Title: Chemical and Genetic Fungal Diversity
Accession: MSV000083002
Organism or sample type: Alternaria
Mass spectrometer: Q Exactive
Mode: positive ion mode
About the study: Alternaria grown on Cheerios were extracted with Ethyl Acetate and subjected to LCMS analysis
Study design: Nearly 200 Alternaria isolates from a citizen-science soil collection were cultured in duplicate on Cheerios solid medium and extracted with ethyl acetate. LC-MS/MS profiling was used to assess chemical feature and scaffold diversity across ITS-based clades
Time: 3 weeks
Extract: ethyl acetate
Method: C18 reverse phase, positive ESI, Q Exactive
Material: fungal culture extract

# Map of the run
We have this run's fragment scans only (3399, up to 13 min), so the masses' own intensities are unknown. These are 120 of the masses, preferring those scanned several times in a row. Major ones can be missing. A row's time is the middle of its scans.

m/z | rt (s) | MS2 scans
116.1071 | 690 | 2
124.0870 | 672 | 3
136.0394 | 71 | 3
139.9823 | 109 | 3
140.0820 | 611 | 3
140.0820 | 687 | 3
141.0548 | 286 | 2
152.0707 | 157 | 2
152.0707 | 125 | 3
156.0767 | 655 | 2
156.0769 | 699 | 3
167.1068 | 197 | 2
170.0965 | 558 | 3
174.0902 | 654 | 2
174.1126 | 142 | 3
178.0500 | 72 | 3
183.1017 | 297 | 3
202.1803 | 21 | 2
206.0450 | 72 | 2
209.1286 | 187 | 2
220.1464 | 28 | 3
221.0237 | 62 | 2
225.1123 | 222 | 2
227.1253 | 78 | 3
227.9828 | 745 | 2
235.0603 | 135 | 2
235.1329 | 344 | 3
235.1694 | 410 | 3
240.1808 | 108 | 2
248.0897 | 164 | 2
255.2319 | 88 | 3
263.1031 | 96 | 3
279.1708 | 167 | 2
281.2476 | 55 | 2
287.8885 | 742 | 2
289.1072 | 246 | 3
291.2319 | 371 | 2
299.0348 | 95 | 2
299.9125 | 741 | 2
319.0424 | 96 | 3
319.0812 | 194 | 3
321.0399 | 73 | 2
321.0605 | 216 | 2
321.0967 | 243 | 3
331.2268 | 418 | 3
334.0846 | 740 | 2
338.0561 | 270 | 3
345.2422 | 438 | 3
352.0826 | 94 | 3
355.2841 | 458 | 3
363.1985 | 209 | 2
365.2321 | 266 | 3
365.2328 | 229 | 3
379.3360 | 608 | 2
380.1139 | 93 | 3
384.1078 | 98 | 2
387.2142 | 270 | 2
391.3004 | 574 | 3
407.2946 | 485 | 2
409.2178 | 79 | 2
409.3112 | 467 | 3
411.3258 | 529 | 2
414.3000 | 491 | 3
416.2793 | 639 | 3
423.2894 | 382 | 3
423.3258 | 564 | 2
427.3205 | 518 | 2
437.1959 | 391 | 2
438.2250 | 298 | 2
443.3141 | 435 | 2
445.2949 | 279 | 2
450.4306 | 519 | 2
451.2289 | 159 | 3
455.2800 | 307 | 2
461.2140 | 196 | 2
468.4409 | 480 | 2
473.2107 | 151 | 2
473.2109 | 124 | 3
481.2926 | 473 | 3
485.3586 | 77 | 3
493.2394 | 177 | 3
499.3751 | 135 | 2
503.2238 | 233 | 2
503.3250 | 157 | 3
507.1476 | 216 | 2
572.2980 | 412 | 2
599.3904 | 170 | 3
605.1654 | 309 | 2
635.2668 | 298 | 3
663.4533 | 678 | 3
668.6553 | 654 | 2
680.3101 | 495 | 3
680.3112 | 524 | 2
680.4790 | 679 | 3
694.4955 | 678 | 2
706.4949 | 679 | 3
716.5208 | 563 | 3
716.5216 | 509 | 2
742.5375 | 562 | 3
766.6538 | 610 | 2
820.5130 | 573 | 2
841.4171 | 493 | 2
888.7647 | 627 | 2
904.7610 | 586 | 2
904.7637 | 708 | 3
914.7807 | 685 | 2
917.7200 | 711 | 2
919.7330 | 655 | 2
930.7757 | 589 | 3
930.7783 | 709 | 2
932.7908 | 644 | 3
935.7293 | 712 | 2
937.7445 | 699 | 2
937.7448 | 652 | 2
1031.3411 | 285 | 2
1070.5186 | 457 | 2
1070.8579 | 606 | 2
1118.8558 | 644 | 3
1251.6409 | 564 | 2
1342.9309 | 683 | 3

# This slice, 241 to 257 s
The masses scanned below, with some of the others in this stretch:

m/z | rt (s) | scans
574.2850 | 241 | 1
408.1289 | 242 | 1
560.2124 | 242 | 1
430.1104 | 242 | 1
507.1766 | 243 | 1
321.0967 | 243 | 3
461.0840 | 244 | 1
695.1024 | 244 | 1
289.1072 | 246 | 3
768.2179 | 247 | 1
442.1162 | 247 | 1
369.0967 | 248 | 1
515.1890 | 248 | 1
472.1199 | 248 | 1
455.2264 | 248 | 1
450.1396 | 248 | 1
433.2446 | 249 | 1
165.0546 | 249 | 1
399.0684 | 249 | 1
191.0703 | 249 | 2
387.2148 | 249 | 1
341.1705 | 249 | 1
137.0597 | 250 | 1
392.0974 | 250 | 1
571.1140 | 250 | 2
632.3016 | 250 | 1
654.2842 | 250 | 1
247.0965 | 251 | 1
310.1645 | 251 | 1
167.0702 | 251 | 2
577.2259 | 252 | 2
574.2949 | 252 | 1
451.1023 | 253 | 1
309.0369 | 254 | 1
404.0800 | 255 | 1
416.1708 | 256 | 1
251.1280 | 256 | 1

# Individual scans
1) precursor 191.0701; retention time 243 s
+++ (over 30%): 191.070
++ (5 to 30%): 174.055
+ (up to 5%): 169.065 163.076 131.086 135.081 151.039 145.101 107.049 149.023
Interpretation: Ion formula probably C11H11O3+. This scan alone may not settle the call.

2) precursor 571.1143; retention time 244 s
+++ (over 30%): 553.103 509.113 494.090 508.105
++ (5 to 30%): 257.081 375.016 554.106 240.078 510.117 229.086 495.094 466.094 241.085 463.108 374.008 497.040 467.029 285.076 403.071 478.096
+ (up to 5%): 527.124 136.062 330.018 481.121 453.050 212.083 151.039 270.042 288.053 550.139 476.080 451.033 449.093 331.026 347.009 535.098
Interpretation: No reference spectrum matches. Tentative formulas, best first: C33H19N2O8+ 0.10. Losses from the precursor: H2O to 553.103.

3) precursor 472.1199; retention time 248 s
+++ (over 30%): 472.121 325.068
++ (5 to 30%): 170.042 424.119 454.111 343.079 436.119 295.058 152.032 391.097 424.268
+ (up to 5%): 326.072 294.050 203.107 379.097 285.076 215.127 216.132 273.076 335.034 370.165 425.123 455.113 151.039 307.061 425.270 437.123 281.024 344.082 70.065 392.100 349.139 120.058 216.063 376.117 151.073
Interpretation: Ion C21H23NNaO10+, likely [M+Na]+ of C21H23NO10; structure open.
Annotated peaks:
472.121 precursor
454.111 C21H21NNaO9+
343.079 C16H16NaO7+
325.068 C16H14NaO6+
307.061 C18H11O5+
295.058 C15H12NaO5+
294.050 C15H11NaO5+•
285.076 C16H13O5+
273.076 C15H13O5+
215.127 C11H19O4+
203.107 C13H15O2+
170.042 C5H9NNaO4+
152.032 C5H7NNaO3+
151.039 C8H7O3+

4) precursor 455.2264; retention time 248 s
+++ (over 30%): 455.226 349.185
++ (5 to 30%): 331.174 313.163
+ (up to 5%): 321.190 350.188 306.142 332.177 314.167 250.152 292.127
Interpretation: Tentatively CC(C)CC1NC(=O)C(C)N(C)C(=O)CNC(=O)C(C(O)c2ccccc2)N(C)C1=O or a related isomer (C22H32N4O5, [M+Na]+).
Annotated peaks:
455.226 precursor
349.185 C15H26N4NaO4+
331.174 C15H24N4NaO3+
321.190 C14H26N4NaO3+
313.163 C15H22N4NaO2+
306.142 C13H21N3NaO4+

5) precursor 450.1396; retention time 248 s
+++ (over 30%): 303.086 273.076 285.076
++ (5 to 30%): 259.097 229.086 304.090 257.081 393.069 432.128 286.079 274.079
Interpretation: Comes out with scan 3, and the two masses fit one molecule, C21H23NO10, as [M+Na]+ there and [M+H]+ here. That would make the ion C21H24NO10+.
Annotated peaks:
432.128 C21H22NO9+
303.086 C16H15O6+
285.076 C16H13O5+
273.076 C15H13O5+
259.097 C15H15O4+
257.081 C15H13O4+
229.086 C14H13O3+

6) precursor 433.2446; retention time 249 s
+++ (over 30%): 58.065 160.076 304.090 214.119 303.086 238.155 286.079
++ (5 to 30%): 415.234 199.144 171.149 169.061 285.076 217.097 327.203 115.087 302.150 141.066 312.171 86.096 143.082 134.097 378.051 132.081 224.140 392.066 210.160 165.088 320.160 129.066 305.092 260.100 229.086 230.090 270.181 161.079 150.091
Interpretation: Comes out with scan 4, and the two masses fit one molecule, C22H32N4O5, as [M+Na]+ there and [M+H]+ here. Tentatively CC(C)CC1NC(=O)C(C)N(C)C(=O)CNC(=O)C(C(O)c2ccccc2)N(C)C1=O or a related isomer (C22H32N4O5, [M+H]+). Likely class: Carboxylic acids and derivatives.
Annotated peaks:
415.234 C22H31N4O4+
327.203 C15H27N4O4+
320.160 C16H22N3O4+
312.171 C18H22N3O2+
302.150 C16H20N3O3+
270.181 C13H24N3O3+
238.155 C12H20N3O2+
229.086 C14H13O3+
224.140 C11H18N3O2+
217.097 C12H13N2O2+
214.119 C9H16N3O3+
210.160 C11H20N3O+
199.144 C10H19N2O2+
171.149 C9H19N2O+
169.061 C7H9N2O3+
160.076 C10H10NO+
150.091 C9H12NO+
143.082 C6H11N2O2+
141.066 C6H9N2O2+
134.097 C9H12N+
132.081 C9H10N+
129.066 C5H9N2O2+
115.087 C5H11N2O+
86.096 C5H12N+
58.065 C3H8N+

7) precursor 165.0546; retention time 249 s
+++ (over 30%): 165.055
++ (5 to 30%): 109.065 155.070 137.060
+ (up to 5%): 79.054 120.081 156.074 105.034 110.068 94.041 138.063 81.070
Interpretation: The ion is C9H9O3+.
Annotated peaks:
165.055 precursor
137.060 C8H9O2+
109.065 C7H9O+
105.034 C7H5O+
81.070 C6H9+
79.054 C6H7+

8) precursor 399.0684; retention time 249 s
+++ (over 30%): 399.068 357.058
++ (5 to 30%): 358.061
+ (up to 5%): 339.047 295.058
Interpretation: Ion C18H16NaO9+, likely [M+Na]+ of C18H16O9; structure open.
Annotated peaks:
399.068 precursor
357.058 C16H14NaO8+
339.047 C16H12NaO7+
295.058 C15H12NaO5+

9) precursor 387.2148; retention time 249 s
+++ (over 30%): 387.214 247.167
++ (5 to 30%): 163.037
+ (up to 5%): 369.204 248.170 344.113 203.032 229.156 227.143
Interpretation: Ion C21H32NaO5+, likely [M+Na]+ of C21H32O5; structure open.
Annotated peaks:
387.214 precursor
369.204 C21H30NaO4+
247.167 C14H24NaO2+
229.156 C14H22NaO+
227.143 C16H19O+
203.032 C9H8NaO4+
163.037 C7H8NaO3+
Ranked candidates for C21H32O5 [M+Na]+:
Talarolutin B, CC1CC(=O)C2=C(O1)OC1(C)CCC3C(C)(C)C(O)CC(O)C3(C)C1C2, p=0.20
Tricycloalternarene 6a, CC(CCC(O)C(C)(C)O)C1=CCC2(C)OC3=C(CC12)C(=O)CCC3O, p=0.11
Tricycloalternarene E, CC(CO)CCCC(C)C1=CCC2(C)OC3=C(CC12O)C(=O)C(O)CC3, p=0.11
Tricycloalternarene 6b, CC(CCC(O)C(C)(C)O)C1=CCC2(C)OC3=C(CC12)C(=O)C(O)CC3, p=0.08
not listed, p=0.50

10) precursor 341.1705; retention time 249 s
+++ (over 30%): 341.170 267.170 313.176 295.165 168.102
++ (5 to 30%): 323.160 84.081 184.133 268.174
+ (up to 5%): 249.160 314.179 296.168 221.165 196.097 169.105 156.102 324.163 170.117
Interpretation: Ion C16H25N2O6+, likely [M+H]+ of C16H24N2O6; structure open.
Annotated peaks:
341.170 precursor
323.160 C16H23N2O5+
313.176 C15H25N2O5+
295.165 C15H23N2O4+
267.170 C14H23N2O3+
249.160 C14H21N2O2+
221.165 C13H21N2O+
196.097 C10H14NO3+
184.133 C10H18NO2+
168.102 C9H14NO2+
84.081 C5H10N+

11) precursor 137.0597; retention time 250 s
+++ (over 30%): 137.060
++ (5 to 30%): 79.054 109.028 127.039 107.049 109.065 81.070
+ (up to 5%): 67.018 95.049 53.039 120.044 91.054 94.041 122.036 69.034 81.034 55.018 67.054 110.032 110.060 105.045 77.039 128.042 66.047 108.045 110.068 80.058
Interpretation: The ion is C8H9O2+.
Annotated peaks:
137.060 precursor
122.036 C7H6O2+•
109.065 C7H9O+
109.028 C6H5O2+
107.049 C7H7O+
95.049 C6H7O+
94.041 C6H6O+•
91.054 C7H7+
81.070 C6H9+
81.034 C5H5O+
79.054 C6H7+
77.039 C6H5+
69.034 C4H5O+
67.054 C5H7+
67.018 C4H3O+
55.018 C3H3O+
53.039 C4H5+

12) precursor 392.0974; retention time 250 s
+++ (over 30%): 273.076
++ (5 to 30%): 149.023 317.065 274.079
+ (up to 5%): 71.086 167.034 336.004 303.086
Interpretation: Ion C18H18NO9+, likely [M+NH4]+ of C18H14O9; structure open.
Annotated peaks:
317.065 C16H13O7+
273.076 C15H13O5+
149.023 C8H5O3+
71.086 C5H11+

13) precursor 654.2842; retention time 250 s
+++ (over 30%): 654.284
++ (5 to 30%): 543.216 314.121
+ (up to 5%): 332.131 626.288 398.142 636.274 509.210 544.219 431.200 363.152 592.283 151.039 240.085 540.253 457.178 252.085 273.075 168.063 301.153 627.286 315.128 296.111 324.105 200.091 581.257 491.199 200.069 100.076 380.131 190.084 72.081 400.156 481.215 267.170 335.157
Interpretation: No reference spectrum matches. Tentative formulas, best first: C34H44N3O8S+ 0.41. Losses from the precursor: H2O to 636.274.

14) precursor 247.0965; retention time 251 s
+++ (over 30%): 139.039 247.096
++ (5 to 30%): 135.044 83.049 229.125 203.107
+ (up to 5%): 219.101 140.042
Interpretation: The ion is C14H15O4+.
Annotated peaks:
247.096 precursor
219.101 C13H15O3+
203.107 C13H15O2+
139.039 C7H7O3+
135.044 C8H7O2+
83.049 C5H7O+

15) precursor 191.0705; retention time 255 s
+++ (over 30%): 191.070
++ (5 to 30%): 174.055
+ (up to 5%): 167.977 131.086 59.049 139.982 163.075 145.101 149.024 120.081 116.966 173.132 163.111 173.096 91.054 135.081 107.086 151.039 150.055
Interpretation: The ion is C11H11O3+. This scan alone may not settle the call.

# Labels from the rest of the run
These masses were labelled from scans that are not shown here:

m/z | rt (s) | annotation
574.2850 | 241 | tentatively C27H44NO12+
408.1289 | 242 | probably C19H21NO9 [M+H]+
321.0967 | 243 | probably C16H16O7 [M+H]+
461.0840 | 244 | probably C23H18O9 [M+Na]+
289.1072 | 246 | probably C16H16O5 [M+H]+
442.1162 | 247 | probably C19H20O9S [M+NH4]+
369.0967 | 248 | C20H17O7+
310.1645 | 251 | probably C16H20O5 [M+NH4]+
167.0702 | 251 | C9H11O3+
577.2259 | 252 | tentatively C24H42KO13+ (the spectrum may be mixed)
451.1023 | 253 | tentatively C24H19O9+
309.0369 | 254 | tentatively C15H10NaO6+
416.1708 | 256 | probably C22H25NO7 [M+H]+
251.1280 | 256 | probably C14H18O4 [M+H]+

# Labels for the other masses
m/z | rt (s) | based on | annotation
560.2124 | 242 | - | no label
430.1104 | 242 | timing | probably [M+Na]+ of the molecule that gives 408.1289 (C19H21NO9)
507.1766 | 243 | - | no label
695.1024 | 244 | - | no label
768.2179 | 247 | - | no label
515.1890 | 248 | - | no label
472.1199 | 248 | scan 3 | probably C21H23NO10 [M+Na]+
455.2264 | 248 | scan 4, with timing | probably [M+Na]+ of the molecule that gives 433.2446 (C22H32N4O5)
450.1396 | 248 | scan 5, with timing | probably [M+H]+ of the molecule that gives 472.1199 (C21H23NO10)
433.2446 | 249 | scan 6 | tentatively CC(C)CC1NC(=O)C(C)N(C)C(=O)CNC(=O)C(C(O)c2ccccc2)N(C)C1=O or an isomer, C22H32N4O5 [M+H]+
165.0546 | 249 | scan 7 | C9H9O3+
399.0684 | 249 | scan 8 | probably C18H16O9 [M+Na]+
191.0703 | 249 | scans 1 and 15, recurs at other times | tentatively C11H11O3+ (perhaps background, or a peak's tail)
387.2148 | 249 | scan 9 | probably C21H32O5 [M+Na]+
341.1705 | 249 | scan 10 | probably C16H24N2O6 [M+H]+
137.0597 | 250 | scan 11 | C8H9O2+
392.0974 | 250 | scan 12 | probably C18H14O9 [M+NH4]+
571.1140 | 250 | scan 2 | no label
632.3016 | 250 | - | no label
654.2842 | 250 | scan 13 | no label
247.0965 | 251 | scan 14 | C14H15O4+
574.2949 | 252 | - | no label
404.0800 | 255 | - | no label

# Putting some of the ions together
- At 242 s, 2 masses probably come from one molecule, C19H21NO9: 408.1289 [M+H]+ and 430.1104 [M+Na]+.
- At 248 s, 2 masses probably come from one molecule, C21H23NO10: 472.1199 [M+Na]+ and 450.1396 [M+H]+.
- At 249 s, 2 masses probably come from one molecule, tentatively CC(C)CC1NC(=O)C(C)N(C)C(=O)CNC(=O)C(C(O)c2ccccc2)N(C)C1=O or an isomer (C22H32N4O5): 433.2446 [M+H]+ and 455.2264 [M+Na]+.